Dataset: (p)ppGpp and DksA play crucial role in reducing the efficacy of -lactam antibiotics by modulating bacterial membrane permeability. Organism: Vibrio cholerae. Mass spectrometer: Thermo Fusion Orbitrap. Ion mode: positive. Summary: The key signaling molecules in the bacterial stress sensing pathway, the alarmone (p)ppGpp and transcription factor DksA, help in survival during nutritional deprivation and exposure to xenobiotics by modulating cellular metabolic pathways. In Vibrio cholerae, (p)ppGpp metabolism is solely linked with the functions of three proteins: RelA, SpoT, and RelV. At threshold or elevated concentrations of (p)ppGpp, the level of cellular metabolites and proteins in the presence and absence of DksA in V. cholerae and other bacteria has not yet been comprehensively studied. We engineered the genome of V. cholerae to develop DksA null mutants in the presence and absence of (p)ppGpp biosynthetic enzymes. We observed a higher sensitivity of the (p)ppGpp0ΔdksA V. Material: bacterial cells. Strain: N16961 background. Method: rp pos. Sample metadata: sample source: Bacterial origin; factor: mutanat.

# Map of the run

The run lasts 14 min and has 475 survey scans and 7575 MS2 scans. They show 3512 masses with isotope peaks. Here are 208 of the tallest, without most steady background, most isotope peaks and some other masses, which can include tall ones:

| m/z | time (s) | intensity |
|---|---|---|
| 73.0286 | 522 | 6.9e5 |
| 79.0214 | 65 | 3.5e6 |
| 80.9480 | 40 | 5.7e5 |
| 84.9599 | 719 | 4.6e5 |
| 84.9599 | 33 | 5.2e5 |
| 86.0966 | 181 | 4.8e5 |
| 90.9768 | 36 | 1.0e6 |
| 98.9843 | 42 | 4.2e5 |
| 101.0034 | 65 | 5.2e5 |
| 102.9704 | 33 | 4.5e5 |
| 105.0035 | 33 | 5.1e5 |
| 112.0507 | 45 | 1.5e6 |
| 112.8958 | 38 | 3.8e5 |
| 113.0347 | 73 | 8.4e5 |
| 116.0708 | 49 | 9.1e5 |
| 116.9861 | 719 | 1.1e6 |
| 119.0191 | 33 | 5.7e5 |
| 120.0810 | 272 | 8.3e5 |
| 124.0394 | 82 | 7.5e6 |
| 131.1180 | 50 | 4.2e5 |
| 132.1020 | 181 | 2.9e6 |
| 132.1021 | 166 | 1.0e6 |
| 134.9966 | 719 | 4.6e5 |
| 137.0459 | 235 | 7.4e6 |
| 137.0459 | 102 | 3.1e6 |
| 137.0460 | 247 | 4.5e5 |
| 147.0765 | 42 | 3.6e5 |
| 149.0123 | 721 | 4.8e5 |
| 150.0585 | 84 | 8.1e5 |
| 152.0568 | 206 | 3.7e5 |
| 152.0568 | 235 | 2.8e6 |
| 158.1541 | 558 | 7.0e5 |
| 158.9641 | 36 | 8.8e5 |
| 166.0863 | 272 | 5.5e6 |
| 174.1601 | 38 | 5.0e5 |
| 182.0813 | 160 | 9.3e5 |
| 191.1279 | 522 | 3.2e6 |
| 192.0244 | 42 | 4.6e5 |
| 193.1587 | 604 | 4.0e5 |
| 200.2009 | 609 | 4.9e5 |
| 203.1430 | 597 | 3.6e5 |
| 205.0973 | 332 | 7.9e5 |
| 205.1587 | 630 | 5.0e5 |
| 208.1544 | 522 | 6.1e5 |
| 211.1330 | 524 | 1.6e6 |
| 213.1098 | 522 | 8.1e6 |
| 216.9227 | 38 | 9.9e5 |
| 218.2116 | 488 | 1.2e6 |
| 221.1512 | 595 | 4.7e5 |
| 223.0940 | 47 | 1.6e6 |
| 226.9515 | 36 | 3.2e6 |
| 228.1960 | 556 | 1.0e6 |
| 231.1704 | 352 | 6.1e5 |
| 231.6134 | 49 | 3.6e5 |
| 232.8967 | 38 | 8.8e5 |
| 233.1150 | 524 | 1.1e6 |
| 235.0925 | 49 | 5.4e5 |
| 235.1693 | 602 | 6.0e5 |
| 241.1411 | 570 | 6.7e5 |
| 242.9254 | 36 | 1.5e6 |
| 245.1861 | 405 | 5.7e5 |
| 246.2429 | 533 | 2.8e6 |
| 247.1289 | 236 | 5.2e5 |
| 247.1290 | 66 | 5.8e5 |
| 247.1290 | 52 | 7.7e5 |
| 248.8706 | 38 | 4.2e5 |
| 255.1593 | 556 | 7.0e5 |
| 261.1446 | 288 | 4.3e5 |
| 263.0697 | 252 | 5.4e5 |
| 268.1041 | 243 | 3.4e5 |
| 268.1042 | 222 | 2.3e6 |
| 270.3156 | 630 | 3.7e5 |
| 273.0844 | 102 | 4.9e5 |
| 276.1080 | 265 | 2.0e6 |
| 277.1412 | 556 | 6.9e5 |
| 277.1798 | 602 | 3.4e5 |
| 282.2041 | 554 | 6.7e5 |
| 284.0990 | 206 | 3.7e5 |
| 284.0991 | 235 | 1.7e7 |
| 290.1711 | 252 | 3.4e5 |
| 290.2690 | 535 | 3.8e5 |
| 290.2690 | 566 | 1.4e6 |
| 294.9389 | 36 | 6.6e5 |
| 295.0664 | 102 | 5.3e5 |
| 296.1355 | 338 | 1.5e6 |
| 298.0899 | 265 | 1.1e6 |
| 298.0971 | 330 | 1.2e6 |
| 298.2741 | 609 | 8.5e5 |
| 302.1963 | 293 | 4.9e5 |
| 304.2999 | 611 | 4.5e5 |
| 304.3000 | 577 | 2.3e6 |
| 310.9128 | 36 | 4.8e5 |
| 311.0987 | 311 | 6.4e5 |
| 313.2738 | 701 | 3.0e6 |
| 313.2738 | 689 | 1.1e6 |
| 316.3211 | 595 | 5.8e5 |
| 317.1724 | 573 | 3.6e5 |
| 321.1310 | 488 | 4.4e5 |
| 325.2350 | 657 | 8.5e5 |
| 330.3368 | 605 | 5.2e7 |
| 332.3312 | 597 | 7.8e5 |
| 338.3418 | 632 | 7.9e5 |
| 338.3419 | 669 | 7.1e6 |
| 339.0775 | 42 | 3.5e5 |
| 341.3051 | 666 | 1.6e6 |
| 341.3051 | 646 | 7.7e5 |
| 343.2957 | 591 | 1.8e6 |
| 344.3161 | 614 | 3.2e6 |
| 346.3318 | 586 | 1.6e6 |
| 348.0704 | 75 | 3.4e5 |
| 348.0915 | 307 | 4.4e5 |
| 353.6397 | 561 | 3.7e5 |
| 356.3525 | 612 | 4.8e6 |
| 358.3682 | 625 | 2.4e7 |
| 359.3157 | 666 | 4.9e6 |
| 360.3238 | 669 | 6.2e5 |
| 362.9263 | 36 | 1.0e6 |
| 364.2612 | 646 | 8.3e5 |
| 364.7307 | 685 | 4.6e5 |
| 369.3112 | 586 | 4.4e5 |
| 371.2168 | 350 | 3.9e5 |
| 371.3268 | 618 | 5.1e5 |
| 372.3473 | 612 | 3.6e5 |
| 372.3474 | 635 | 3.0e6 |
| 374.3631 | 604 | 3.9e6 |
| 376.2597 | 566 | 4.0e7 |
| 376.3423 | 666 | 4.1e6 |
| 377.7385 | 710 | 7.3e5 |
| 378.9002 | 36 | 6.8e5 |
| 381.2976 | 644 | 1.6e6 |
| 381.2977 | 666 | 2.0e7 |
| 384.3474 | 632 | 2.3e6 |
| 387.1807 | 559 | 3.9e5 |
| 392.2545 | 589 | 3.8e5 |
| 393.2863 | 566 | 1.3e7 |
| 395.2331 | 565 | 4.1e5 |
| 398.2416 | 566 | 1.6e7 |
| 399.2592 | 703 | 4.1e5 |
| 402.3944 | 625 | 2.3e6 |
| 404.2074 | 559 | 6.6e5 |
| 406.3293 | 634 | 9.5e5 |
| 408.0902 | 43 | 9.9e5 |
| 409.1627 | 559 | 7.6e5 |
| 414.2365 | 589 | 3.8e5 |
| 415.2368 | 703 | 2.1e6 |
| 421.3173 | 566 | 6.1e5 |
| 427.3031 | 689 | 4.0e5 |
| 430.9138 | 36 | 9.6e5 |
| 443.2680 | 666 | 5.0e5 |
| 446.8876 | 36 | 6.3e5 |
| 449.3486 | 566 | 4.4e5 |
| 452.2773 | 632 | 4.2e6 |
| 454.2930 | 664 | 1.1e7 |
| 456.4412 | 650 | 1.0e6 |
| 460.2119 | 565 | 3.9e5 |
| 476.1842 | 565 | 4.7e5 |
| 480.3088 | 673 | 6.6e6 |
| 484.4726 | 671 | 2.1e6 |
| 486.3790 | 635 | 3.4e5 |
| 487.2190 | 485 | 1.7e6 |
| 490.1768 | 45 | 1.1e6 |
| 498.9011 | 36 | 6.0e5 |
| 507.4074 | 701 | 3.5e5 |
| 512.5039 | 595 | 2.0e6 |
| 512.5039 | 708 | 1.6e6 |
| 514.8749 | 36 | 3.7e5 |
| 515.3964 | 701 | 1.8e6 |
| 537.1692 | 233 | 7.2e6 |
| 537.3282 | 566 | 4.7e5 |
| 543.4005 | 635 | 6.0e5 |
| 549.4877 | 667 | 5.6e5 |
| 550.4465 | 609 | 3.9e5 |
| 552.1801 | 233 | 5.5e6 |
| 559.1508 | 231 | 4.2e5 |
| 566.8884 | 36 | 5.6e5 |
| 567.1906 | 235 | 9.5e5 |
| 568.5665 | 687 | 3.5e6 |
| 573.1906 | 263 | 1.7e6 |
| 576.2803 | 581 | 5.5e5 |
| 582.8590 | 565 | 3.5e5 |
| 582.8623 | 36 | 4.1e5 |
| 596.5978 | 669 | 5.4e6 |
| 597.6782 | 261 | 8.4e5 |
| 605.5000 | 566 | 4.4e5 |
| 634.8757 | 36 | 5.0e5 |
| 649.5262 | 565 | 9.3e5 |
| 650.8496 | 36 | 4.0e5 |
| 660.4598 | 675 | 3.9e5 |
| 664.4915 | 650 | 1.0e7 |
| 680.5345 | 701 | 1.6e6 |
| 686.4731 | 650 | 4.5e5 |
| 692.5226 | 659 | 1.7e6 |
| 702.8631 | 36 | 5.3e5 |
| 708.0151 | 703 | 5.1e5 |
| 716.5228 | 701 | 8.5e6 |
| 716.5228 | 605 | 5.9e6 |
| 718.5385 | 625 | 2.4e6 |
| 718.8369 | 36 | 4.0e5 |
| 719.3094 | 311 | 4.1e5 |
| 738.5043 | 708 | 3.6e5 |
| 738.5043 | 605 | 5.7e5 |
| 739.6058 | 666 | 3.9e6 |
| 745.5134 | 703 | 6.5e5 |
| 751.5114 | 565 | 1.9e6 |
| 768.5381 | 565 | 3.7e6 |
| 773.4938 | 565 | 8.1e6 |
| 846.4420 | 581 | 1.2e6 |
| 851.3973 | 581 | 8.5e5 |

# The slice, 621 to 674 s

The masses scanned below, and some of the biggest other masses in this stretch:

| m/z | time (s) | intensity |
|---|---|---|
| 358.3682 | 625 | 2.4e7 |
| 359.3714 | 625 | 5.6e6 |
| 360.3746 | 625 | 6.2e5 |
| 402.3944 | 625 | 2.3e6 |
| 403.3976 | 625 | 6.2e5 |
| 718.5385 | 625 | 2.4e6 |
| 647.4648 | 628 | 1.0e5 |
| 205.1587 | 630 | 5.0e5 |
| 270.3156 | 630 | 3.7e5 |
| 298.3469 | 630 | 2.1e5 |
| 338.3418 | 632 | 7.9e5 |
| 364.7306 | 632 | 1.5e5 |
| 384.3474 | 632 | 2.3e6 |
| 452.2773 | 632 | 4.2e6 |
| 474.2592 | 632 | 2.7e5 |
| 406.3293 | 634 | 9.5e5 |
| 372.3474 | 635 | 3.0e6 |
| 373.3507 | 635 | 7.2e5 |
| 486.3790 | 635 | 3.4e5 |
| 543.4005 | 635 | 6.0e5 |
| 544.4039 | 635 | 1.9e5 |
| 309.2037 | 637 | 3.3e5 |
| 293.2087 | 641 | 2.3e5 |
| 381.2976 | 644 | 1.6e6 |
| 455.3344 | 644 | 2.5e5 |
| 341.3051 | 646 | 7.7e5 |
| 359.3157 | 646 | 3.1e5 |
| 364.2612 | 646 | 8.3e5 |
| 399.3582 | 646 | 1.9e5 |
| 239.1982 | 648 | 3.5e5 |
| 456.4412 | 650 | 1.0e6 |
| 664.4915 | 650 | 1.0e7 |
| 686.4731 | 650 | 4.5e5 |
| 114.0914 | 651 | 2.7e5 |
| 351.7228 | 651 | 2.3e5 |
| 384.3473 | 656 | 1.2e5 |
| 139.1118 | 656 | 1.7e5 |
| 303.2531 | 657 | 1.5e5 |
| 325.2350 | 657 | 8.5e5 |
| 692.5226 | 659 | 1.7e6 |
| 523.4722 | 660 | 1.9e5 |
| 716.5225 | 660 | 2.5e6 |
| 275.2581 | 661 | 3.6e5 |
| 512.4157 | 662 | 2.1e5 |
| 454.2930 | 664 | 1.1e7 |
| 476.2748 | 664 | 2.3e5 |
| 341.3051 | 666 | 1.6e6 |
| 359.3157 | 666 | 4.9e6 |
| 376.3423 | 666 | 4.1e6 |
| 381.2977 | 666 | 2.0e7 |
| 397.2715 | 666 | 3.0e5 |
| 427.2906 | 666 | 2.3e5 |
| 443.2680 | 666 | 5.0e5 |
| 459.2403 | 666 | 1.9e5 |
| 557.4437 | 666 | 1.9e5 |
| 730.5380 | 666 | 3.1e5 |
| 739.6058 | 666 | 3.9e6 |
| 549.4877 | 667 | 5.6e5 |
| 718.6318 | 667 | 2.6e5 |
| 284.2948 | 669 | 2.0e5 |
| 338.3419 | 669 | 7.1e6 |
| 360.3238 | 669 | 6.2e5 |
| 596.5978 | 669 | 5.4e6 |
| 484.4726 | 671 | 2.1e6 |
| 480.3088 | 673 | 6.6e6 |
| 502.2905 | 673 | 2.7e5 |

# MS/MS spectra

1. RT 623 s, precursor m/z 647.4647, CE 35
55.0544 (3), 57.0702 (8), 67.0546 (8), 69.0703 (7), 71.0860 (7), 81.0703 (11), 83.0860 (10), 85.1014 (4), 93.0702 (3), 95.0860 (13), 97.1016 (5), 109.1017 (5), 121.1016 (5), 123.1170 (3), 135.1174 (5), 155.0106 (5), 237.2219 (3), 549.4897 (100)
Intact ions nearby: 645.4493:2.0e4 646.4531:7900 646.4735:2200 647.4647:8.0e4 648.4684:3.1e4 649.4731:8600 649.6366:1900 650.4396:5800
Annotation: Likely formula C35H67O8P ([M+H]+, ion C35H68O8P+). Class: Glycerophospholipids.
Peak formulas, by exact mass: m/z 57.0702 C4H9+; m/z 67.0546 C5H7+; m/z 69.0703 C5H9+; m/z 71.0860 C5H11+; m/z 81.0703 C6H9+; m/z 83.0860 C6H11+; m/z 85.1014 C6H13+; m/z 95.0860 C7H11+; m/z 97.1016 C7H13+; m/z 109.1017 C8H13+; m/z 121.1016 C9H13+; m/z 135.1174 C10H15+; m/z 155.0106 C3H8O5P+; m/z 549.4897 C35H65O4+ loss of H3PO4

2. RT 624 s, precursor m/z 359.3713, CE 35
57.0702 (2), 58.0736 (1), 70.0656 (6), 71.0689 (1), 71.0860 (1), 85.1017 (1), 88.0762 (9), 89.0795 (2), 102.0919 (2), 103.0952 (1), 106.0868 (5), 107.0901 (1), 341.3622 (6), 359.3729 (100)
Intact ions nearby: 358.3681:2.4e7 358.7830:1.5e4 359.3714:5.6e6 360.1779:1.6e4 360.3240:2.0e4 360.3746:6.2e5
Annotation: Ion formula C22H48NO2+; adduct and structure open. The selected precursor is its M+1 isotope peak.

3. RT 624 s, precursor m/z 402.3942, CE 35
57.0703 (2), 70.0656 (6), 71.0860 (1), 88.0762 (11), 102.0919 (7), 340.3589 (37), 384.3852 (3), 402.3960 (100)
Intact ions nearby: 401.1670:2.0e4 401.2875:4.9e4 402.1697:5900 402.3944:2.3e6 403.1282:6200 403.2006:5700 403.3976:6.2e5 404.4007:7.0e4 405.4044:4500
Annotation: Tentatively 2-[2-(2-hydroxyethoxy)ethyl-octadecylamino]ethanol, CCCCCCCCCCCCCCCCCCN(CCO)CCOCCO or a related isomer (C24H51NO3, [M+H]+). Class: Organonitrogen compounds.
Peak formulas, by exact mass: m/z 57.0703 C4H9+; m/z 70.0656 C4H8N+; m/z 88.0762 C4H10NO+; m/z 102.0919 C5H12NO+; m/z 340.3589 C22H46NO+ loss of C2H6O2; m/z 384.3852 C24H50NO2+ loss of H2O; m/z 402.3960 C24H52NO3+ (precursor)

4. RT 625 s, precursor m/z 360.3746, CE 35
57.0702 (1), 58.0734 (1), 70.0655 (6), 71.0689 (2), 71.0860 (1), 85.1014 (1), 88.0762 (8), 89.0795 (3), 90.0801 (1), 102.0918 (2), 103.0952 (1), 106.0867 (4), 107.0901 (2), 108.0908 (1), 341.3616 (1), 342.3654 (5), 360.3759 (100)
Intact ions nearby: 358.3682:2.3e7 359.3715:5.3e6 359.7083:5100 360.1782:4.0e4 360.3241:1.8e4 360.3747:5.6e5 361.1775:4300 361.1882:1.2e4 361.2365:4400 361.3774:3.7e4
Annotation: Best ion formula, uncertain: C22H48NO2+. The selected precursor is its M+2 isotope peak.

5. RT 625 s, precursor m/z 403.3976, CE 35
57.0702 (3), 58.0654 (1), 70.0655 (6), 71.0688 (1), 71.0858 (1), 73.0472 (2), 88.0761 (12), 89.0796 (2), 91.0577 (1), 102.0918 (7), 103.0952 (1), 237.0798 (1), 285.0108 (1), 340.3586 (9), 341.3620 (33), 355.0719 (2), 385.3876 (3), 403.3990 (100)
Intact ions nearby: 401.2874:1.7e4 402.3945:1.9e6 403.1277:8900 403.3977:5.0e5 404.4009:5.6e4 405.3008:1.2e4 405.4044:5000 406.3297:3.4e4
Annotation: Ion formula C24H52NO3+; adduct and structure open. Class: Organonitrogen compounds. The selected precursor is its M+1 isotope peak.

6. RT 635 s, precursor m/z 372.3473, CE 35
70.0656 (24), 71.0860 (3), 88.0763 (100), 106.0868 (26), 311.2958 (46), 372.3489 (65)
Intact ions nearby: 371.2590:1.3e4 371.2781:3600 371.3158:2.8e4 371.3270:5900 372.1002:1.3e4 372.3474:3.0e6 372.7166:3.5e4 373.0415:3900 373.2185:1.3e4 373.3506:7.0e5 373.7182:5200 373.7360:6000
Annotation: Likely formula C22H45NO3 ([M+H]+, ion C22H46NO3+). Class: Fatty Acyls.
Peak formulas, by exact mass: m/z 70.0656 C4H8N+; m/z 88.0763 C4H10NO+; m/z 106.0868 C4H12NO2+; m/z 311.2958 C20H39O2+ loss of C2H7NO; m/z 372.3489 C22H46NO3+ (precursor)

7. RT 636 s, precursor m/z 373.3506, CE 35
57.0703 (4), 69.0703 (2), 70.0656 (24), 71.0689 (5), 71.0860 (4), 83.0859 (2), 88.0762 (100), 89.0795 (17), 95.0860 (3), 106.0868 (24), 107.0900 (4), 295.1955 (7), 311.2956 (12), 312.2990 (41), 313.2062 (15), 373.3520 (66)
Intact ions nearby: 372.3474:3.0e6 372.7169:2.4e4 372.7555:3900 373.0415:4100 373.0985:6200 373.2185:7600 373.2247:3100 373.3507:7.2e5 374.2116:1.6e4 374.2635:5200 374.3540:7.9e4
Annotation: Likely formula C22H45NO3 ([M+H]+, ion C22H46NO3+). Class: Fatty Acyls. The selected precursor is its M+1 isotope peak.

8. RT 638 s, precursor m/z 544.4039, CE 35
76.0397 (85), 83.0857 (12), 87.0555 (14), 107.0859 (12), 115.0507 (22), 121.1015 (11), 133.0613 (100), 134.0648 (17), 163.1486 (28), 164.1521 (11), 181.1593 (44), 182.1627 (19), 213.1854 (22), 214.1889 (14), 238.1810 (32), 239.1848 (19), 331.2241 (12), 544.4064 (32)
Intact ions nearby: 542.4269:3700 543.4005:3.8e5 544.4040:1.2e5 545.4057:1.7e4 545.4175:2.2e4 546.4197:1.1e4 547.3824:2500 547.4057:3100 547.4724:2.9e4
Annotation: Likely formula C29H54N2O7 ([M+H]+, ion C29H55N2O7+). Class: Carboxylic acids and derivatives. The selected precursor is its M+1 isotope peak.

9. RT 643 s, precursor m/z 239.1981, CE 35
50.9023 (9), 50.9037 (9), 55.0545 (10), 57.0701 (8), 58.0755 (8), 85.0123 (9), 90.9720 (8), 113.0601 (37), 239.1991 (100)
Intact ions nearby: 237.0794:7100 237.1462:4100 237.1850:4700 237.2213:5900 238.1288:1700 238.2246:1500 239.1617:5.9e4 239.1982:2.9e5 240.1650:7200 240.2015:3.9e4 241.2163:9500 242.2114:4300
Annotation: Small ions: 57.0701 C4H9+.

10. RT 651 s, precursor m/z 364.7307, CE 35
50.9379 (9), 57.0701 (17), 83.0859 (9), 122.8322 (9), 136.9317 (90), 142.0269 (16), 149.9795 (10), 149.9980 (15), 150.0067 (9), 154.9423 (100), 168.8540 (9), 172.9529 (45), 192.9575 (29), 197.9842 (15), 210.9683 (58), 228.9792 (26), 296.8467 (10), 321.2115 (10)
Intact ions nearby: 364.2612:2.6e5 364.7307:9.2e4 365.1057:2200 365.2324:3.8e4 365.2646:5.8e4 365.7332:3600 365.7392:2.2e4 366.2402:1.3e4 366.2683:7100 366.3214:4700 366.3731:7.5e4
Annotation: Reads as inorganic or metal-containing ion. The spectrum may be mixed.

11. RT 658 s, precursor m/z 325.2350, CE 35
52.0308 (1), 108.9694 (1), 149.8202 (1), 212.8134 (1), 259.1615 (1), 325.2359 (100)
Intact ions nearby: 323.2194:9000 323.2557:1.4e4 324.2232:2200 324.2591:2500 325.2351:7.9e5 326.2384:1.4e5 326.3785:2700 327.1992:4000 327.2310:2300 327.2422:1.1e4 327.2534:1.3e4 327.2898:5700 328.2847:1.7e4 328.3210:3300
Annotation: Ion formula C17H34NaO4+; adduct and structure open. This ion alone may not settle the call.

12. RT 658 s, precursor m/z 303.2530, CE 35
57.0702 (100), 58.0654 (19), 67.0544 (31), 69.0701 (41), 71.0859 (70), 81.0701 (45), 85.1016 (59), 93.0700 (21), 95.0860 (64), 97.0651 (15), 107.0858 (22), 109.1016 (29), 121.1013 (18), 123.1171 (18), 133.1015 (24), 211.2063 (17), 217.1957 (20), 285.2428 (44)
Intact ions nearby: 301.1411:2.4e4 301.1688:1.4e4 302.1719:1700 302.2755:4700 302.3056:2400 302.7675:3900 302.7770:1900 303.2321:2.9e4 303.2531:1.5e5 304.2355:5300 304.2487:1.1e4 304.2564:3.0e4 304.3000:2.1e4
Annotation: Likely formula C17H34O4 ([M+H]+, ion C17H35O4+). Class: Glycerolipids.
Peak formulas, by exact mass: m/z 57.0702 C4H9+; m/z 67.0544 C5H7+; m/z 69.0701 C5H9+; m/z 71.0859 C5H11+; m/z 81.0701 C6H9+; m/z 85.1016 C6H13+; m/z 93.0700 C7H9+; m/z 95.0860 C7H11+; m/z 97.0651 C6H9O+; m/z 107.0858 C8H11+; m/z 109.1016 C8H13+; m/z 121.1013 C9H13+; m/z 123.1171 C9H15+; m/z 133.1015 C10H13+; m/z 211.2063 C14H27O+ loss of C3H8O3; m/z 217.1957 C16H25+; m/z 285.2428 C17H33O3+ loss of H2O

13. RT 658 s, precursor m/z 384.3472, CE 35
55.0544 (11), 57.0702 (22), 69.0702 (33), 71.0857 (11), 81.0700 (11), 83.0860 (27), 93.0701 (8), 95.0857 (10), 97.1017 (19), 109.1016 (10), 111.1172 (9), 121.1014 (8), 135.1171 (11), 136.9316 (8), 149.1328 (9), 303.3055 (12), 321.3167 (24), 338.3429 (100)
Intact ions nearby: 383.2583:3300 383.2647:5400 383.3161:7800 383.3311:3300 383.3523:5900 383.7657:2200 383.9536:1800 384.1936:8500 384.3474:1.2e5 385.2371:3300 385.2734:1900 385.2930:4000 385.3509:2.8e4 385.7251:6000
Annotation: Likely formula C23H45NO3 ([M+H]+, ion C23H46NO3+). Class: Fatty Acyls.
Peak formulas, by exact mass: m/z 55.0544 C4H7+; m/z 57.0702 C4H9+; m/z 69.0702 C5H9+; m/z 71.0857 C5H11+; m/z 81.0700 C6H9+; m/z 83.0860 C6H11+; m/z 93.0701 C7H9+; m/z 95.0857 C7H11+; m/z 97.1017 C7H13+; m/z 109.1016 C8H13+; m/z 111.1172 C8H15+; m/z 121.1014 C9H13+; m/z 135.1171 C10H15+; m/z 149.1328 C11H17+; m/z 303.3055 C22H39+; m/z 321.3167 C22H41O+ loss of CH5NO2; m/z 338.3429 C22H44NO+ loss of CH2O2

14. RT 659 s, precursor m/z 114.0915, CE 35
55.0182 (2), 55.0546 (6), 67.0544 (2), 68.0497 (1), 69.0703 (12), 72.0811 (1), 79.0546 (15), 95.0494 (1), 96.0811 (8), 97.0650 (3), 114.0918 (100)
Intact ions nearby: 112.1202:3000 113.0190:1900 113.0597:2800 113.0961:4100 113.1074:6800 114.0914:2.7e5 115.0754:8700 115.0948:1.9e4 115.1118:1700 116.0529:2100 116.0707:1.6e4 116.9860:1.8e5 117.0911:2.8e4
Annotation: Ion formula C6H12NO+; adduct and structure open.
Peak formulas, by exact mass: m/z 55.0182 C3H3O+ loss of C3H9N; m/z 55.0546 C4H7+ loss of C2H5NO; m/z 67.0544 C5H7+ loss of CH5NO; m/z 68.0497 C4H6N+ loss of C2H6O; m/z 69.0703 C5H9+ loss of CH3NO; m/z 72.0811 C4H10N+ loss of C2H2O; m/z 79.0546 C6H7+ loss of H2O + NH3; m/z 96.0811 C6H10N+ loss of H2O; m/z 97.0650 C6H9O+ loss of NH3; m/z 114.0918 C6H12NO+ (precursor)

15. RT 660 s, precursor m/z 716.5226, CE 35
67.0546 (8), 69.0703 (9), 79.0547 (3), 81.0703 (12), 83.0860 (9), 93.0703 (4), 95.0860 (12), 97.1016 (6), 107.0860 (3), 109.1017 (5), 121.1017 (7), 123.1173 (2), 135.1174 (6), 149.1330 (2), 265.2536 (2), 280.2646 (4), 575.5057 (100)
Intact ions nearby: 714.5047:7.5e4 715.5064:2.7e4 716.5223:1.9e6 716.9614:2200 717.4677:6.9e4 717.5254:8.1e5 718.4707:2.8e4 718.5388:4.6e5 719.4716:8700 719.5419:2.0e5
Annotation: Level 3: PE 34:2 | C39H74NO8P | [M+H]+.
Peak formulas, by exact mass: m/z 67.0546 C5H7+; m/z 69.0703 C5H9+; m/z 81.0703 C6H9+; m/z 83.0860 C6H11+; m/z 93.0703 C7H9+; m/z 95.0860 C7H11+; m/z 97.1016 C7H13+; m/z 109.1017 C8H13+; m/z 121.1017 C9H13+; m/z 135.1174 C10H15+; m/z 575.5057 C37H67O4+

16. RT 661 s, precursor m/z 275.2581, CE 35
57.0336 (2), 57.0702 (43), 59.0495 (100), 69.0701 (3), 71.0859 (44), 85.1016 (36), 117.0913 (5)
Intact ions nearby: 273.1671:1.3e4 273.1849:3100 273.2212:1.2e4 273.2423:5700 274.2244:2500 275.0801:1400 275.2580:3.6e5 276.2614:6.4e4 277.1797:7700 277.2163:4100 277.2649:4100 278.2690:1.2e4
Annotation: Likely formula C16H34O3 ([M+H]+, ion C16H35O3+).
Possible structures for C16H34O3 [M+H]+ (probability): 0.11 1-(1-decoxypropan-2-yloxy)propan-2-ol, CCCCCCCCCCOCC(C)OCC(C)O; 0.08 CC(C)CCCC(C)CCOCC(C)OCC(C)O (in silico); 0.81 not listed
Peak formulas, by exact mass: m/z 57.0702 C4H9+; m/z 59.0495 C3H7O+; m/z 71.0859 C5H11+; m/z 85.1016 C6H13+; m/z 117.0913 C6H13O2+

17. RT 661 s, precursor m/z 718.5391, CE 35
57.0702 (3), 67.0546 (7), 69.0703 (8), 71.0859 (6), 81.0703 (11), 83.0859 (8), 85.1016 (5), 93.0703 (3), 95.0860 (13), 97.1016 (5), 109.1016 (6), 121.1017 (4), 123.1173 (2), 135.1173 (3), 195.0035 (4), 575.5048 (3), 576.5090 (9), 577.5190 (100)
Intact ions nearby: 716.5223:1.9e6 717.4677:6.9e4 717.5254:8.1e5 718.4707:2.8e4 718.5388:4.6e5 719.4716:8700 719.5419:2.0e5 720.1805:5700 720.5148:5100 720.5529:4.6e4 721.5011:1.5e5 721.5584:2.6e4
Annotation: Lipid: PE 34:1 (C39H76NO8P, [M+H]+).
Peak formulas, by exact mass: m/z 67.0546 C5H7+; m/z 69.0703 C5H9+; m/z 71.0859 C5H11+; m/z 81.0703 C6H9+; m/z 83.0859 C6H11+; m/z 85.1016 C6H13+; m/z 95.0860 C7H11+; m/z 97.1016 C7H13+; m/z 109.1016 C8H13+

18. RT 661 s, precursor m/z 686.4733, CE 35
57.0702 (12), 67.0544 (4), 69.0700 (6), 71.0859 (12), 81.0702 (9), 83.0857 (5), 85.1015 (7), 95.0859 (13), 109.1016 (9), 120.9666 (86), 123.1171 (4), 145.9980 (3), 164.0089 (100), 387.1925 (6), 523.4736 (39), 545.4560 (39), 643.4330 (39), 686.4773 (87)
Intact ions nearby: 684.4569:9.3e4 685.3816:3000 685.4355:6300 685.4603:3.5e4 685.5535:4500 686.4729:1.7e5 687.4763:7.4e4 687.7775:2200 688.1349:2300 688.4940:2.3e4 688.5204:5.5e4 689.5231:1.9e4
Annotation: Likely formula C35H70NO8P ([M+Na]+, ion C35H70NNaO8P+). Class: Glycerophospholipids.
Peak formulas, by exact mass: m/z 57.0702 C4H9+; m/z 67.0544 C5H7+; m/z 69.0700 C5H9+; m/z 71.0859 C5H11+; m/z 81.0702 C6H9+; m/z 83.0857 C6H11+; m/z 85.1015 C6H13+; m/z 95.0859 C7H11+; m/z 109.1016 C8H13+; m/z 123.1171 C9H15+; m/z 164.0089 C2H8NNaO4P+; m/z 387.1925 C17H33NaO6P+; m/z 545.4560 C33H62NaO4+; m/z 643.4330 C33H65NaO8P+ loss of C2H5N; m/z 686.4773 C35H70NNaO8P+ (precursor)

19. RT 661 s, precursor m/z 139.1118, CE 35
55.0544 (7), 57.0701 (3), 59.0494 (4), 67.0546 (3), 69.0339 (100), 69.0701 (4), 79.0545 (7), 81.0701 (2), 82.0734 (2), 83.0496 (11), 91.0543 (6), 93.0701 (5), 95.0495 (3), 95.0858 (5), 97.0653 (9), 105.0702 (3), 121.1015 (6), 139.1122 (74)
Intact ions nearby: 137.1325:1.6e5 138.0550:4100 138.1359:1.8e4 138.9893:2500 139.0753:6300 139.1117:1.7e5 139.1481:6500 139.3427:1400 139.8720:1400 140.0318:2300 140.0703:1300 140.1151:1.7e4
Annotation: [M+H]+ of Isophorone (C9H14O); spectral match. C1(=O)C=C(C)CC(C)(C)C1. Compound class: Organic oxygen compounds / Organooxygen compounds.
Peak formulas, by exact mass: m/z 55.0544 C4H7+ loss of C5H8O; m/z 69.0339 C4H5O+ loss of C5H10; m/z 79.0545 C6H7+ loss of C3H8O; m/z 81.0701 C6H9+ loss of C3H6O; m/z 83.0496 C5H7O+ loss of C4H8; m/z 91.0543 C7H7+; m/z 93.0701 C7H9+ loss of C2H6O; m/z 95.0858 C7H11+ loss of C2H4O; m/z 97.0653 C6H9O+ loss of C3H6; m/z 105.0702 C8H9+; m/z 121.1015 C9H13+ loss of H2O; m/z 139.1122 C9H15O+ (precursor)

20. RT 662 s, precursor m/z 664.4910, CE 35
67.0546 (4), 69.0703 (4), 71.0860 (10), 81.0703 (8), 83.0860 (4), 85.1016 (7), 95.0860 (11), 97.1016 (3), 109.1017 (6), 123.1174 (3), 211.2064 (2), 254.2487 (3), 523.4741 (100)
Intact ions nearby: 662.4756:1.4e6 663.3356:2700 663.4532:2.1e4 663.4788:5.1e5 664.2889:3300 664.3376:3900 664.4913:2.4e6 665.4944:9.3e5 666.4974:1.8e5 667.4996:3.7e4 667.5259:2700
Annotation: Appears at about the same time as scan 18, and the two masses fit one molecule, C35H70NO8P, as [M+Na]+ there and [M+H]+ here. Lipid: PE 30:0 (C35H70NO8P, [M+H]+).
Peak formulas, by exact mass: m/z 67.0546 C5H7+; m/z 69.0703 C5H9+; m/z 71.0860 C5H11+; m/z 81.0703 C6H9+; m/z 83.0860 C6H11+; m/z 85.1016 C6H13+; m/z 95.0860 C7H11+; m/z 109.1017 C8H13+; m/z 523.4741 C33H63O4+

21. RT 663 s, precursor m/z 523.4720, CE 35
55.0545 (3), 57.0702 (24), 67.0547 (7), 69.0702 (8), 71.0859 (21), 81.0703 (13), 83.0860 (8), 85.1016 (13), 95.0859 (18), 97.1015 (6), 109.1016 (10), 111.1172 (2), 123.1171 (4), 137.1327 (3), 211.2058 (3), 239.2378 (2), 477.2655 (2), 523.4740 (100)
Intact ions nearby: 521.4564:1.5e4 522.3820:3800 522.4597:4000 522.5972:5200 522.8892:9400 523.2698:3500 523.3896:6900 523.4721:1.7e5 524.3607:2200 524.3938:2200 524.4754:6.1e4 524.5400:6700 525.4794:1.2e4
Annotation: Ion formula C33H63O4+; adduct and structure open. Class: Glycerolipids.
Peak formulas, by exact mass: m/z 55.0545 C4H7+; m/z 57.0702 C4H9+; m/z 67.0547 C5H7+; m/z 69.0702 C5H9+; m/z 71.0859 C5H11+; m/z 81.0703 C6H9+; m/z 83.0860 C6H11+; m/z 85.1016 C6H13+; m/z 95.0859 C7H11+; m/z 97.1015 C7H13+; m/z 109.1016 C8H13+; m/z 111.1172 C8H15+; m/z 123.1171 C9H15+; m/z 137.1327 C10H17+; m/z 211.2058 C14H27O+; m/z 239.2378 C16H31O+; m/z 523.4740 C33H63O4+ (precursor)

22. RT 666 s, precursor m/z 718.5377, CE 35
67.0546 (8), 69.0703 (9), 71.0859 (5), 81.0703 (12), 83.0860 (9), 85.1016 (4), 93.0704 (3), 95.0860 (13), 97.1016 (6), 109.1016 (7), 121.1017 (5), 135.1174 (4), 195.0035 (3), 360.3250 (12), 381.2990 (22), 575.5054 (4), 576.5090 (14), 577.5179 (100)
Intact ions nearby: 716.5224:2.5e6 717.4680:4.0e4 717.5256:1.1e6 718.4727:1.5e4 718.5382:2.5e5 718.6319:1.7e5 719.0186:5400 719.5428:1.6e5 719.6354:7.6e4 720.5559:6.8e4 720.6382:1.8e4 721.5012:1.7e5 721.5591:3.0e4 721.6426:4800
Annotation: PE 34:1, C39H76NO8P, [M+H]+; phosphatidylethanolamine by its class-specific fragments.
Peak formulas, by exact mass: m/z 67.0546 C5H7+; m/z 69.0703 C5H9+; m/z 71.0859 C5H11+; m/z 81.0703 C6H9+; m/z 83.0860 C6H11+; m/z 95.0860 C7H11+; m/z 97.1016 C7H13+; m/z 109.1016 C8H13+; m/z 121.1017 C9H13+; m/z 575.5054 C37H67O4+

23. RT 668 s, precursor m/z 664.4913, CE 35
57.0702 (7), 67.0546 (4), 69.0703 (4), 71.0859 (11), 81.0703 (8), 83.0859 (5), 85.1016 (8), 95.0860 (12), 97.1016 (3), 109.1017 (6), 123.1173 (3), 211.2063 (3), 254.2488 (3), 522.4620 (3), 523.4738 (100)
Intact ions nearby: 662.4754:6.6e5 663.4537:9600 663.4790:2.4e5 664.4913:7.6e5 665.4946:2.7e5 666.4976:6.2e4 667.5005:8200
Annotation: Appears at about the same time as scan 18, and the two masses fit one molecule, C35H70NO8P, as [M+Na]+ there and [M+H]+ here. Level 3: PE 30:0 | C35H70NO8P | [M+H]+. Only the total of carbons and double bonds is known.
Peak formulas, by exact mass: m/z 57.0702 C4H9+; m/z 67.0546 C5H7+; m/z 69.0703 C5H9+; m/z 71.0859 C5H11+; m/z 81.0703 C6H9+; m/z 83.0859 C6H11+; m/z 85.1016 C6H13+; m/z 95.0860 C7H11+; m/z 109.1017 C8H13+; m/z 523.4738 C33H63O4+

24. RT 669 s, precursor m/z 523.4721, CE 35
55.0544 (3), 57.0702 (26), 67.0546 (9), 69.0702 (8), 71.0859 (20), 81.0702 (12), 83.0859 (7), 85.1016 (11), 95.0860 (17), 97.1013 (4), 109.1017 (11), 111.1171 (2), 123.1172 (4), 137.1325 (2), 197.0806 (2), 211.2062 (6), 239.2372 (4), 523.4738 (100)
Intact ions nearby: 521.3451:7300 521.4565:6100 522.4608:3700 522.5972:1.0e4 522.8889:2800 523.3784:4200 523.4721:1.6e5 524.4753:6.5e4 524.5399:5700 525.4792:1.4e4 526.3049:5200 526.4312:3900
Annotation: Ion formula C33H63O4+; adduct and structure open. Class: Glycerolipids.
Peak formulas, by exact mass: m/z 55.0544 C4H7+; m/z 57.0702 C4H9+; m/z 67.0546 C5H7+; m/z 69.0702 C5H9+; m/z 71.0859 C5H11+; m/z 81.0702 C6H9+; m/z 83.0859 C6H11+; m/z 85.1016 C6H13+; m/z 95.0860 C7H11+; m/z 97.1013 C7H13+; m/z 109.1017 C8H13+; m/z 111.1171 C8H15+; m/z 123.1172 C9H15+; m/z 137.1325 C10H17+; m/z 211.2062 C14H27O+; m/z 239.2372 C16H31O+; m/z 523.4738 C33H63O4+ (precursor)

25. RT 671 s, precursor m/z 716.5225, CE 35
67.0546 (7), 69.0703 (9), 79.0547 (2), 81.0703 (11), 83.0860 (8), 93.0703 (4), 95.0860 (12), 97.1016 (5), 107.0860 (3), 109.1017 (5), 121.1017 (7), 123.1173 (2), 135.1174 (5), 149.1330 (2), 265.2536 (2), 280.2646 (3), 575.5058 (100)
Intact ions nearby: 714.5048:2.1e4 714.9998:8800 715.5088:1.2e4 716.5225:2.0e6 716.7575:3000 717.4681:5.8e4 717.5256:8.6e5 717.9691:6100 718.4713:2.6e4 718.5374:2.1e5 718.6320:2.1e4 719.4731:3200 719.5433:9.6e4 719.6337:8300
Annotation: Lipid: PE 34:2 (C39H74NO8P, [M+H]+).
Peak formulas, by exact mass: m/z 67.0546 C5H7+; m/z 69.0703 C5H9+; m/z 81.0703 C6H9+; m/z 83.0860 C6H11+; m/z 95.0860 C7H11+; m/z 97.1016 C7H13+; m/z 109.1017 C8H13+; m/z 121.1017 C9H13+; m/z 135.1174 C10H15+; m/z 575.5058 C37H67O4+

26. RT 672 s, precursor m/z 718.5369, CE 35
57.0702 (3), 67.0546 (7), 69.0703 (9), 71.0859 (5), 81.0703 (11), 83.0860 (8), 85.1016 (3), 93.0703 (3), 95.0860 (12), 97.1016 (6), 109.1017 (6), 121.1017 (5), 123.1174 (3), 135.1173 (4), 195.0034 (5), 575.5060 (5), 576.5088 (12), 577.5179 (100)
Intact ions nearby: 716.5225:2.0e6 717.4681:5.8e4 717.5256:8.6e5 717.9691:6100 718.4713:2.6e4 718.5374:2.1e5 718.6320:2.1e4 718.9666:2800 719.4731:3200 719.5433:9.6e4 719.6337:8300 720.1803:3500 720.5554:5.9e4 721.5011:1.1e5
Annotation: Lipid: PE 34:1 (C39H76NO8P, [M+H]+). Sum composition; the individual chains are not resolved.
Peak formulas, by exact mass: m/z 67.0546 C5H7+; m/z 69.0703 C5H9+; m/z 71.0859 C5H11+; m/z 81.0703 C6H9+; m/z 83.0860 C6H11+; m/z 95.0860 C7H11+; m/z 97.1016 C7H13+; m/z 109.1017 C8H13+; m/z 121.1017 C9H13+; m/z 135.1173 C10H15+; m/z 575.5060 C37H67O4+

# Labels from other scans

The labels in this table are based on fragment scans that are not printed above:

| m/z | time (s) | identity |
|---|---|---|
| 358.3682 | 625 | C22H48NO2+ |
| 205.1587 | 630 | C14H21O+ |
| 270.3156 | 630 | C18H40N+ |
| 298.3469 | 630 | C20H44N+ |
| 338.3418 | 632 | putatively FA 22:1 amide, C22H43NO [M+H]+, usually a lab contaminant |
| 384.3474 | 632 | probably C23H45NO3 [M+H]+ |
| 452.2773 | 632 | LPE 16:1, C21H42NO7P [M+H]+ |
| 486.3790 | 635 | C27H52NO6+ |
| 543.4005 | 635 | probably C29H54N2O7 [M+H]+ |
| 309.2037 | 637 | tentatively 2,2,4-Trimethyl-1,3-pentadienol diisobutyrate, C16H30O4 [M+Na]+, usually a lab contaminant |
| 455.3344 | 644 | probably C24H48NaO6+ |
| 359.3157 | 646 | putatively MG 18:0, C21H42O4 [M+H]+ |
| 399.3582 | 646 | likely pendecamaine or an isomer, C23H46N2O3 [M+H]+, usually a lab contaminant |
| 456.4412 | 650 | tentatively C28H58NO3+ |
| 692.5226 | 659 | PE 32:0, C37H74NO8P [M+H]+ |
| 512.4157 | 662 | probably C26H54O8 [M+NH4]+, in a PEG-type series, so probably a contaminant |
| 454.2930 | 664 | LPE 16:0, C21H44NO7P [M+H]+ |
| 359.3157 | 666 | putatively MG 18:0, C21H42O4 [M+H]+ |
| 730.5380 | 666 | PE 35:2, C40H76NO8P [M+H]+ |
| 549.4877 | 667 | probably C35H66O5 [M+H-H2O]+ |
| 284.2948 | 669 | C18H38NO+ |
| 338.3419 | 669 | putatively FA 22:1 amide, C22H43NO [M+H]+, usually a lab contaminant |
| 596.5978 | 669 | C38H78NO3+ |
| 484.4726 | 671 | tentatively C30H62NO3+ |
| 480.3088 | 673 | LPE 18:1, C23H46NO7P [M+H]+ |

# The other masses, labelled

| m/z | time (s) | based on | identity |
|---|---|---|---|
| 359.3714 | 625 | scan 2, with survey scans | probably an isotope peak of 358.3682 |
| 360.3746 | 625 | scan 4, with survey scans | probably an isotope peak of 358.3682 |
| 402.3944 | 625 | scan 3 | tentatively 2-[2-(2-hydroxyethoxy)ethyl-octadecylamino]ethanol or an isomer, C24H51NO3 [M+H]+, usually a lab contaminant |
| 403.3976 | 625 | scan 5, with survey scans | probably an isotope peak of 402.3944 |
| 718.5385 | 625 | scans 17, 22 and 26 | PE 34:1, C39H76NO8P [M+H]+ |
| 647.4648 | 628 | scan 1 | probably C35H67O8P [M+H]+ |
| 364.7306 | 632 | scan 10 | probably an inorganic or metal-containing ion |
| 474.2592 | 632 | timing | probably [M+Na]+ of the molecule that gives 452.2773 (LPE 16:1) |
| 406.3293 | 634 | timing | probably [M+Na]+ of the molecule that gives 384.3474 (C23H45NO3) |
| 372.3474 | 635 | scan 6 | probably C22H45NO3 [M+H]+ |
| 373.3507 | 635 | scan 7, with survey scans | probably an isotope peak of 372.3474 |
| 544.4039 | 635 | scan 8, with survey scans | probably an isotope peak of 543.4005 |
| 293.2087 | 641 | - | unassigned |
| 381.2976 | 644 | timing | probably [M+Na]+ of the molecule that gives 359.3157 (putatively MG 18:0) |
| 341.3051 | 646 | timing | probably [M+H-H2O]+ of the molecule that gives 359.3157 (putatively MG 18:0) |
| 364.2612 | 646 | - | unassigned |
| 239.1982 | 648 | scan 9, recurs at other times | unassigned (perhaps background, or a peak's tail) |
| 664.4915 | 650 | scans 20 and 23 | PE 30:0, C35H70NO8P [M+H]+ |
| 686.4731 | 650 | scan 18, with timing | probably [M+Na]+ of the molecule that gives 664.4915 (PE 30:0) |
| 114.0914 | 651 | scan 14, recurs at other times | C6H12NO+ (perhaps background, or a peak's tail) |
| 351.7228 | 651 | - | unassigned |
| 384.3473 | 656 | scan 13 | probably C23H45NO3 [M+H]+ |
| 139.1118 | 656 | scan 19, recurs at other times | putatively Isophorone, C9H14O [M+H]+ (perhaps background, or a peak's tail) |
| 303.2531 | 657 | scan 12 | probably C17H34O4 [M+H]+ |
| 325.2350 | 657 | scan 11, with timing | probably [M+Na]+ of the molecule that gives 303.2531 (C17H34O4) |
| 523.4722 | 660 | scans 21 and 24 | C33H63O4+ |
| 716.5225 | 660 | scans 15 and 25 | PE 34:2, C39H74NO8P [M+H]+ |
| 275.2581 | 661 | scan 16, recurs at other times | probably C16H34O3 [M+H]+ (perhaps background, or a peak's tail) |
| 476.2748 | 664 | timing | probably [M+Na]+ of the molecule that gives 454.2930 (LPE 16:0) |
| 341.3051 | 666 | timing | probably [M+H-H2O]+ of the molecule that gives 359.3157 (putatively MG 18:0) |
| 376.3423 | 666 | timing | probably [M+NH4]+ of the molecule that gives 359.3157 (putatively MG 18:0) |
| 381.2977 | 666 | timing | probably [M+Na]+ of the molecule that gives 359.3157 (putatively MG 18:0) |
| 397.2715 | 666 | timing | probably [M+K]+ of the molecule that gives 359.3157 (putatively MG 18:0) |
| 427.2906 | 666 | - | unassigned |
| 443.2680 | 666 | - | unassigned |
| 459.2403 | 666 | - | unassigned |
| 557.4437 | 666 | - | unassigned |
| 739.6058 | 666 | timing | probably [2M+Na]+ of the molecule that gives 359.3157 (putatively MG 18:0) |
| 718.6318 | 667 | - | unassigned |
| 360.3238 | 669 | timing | probably [M+Na]+ of the molecule that gives 338.3419 (putatively FA 22:1 amide), usually a lab contaminant |
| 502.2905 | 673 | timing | probably [M+Na]+ of the molecule that gives 480.3088 (LPE 18:1) |

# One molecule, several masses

- At 632 s, 2 masses probably come from one molecule, LPE 16:1 (C21H42NO7P): 452.2773 [M+H]+ and 474.2592 [M+Na]+.
- At 632 s, 2 masses probably come from one molecule, C23H45NO3: 384.3474 [M+H]+ and 406.3293 [M+Na]+.
- At 646 s, 3 masses probably come from one molecule, putatively MG 18:0 (C21H42O4): 359.3157 [M+H]+, 381.2976 [M+Na]+ and 341.3051 [M+H-H2O]+.
- At 650 s, 2 masses probably come from one molecule, PE 30:0 (C35H70NO8P): 664.4915 [M+H]+ and 686.4731 [M+Na]+.
- At 657 s, 2 masses probably come from one molecule, C17H34O4: 303.2531 [M+H]+ and 325.2350 [M+Na]+.
- At 664 s, 2 masses probably come from one molecule, LPE 16:0 (C21H44NO7P): 454.2930 [M+H]+ and 476.2748 [M+Na]+.
- At 666 s, 6 masses probably come from one molecule, putatively MG 18:0 (C21H42O4): 359.3157 [M+H]+, 381.2977 [M+Na]+, 376.3423 [M+NH4]+, 397.2715 [M+K]+, 341.3051 [M+H-H2O]+ and 739.6058 [2M+Na]+.
- At 669 s, 2 masses probably come from one molecule, putatively FA 22:1 amide (C22H43NO), usually a lab contaminant: 338.3419 [M+H]+ and 360.3238 [M+Na]+.
- At 673 s, 2 masses probably come from one molecule, LPE 18:1 (C23H46NO7P): 480.3088 [M+H]+ and 502.2905 [M+Na]+.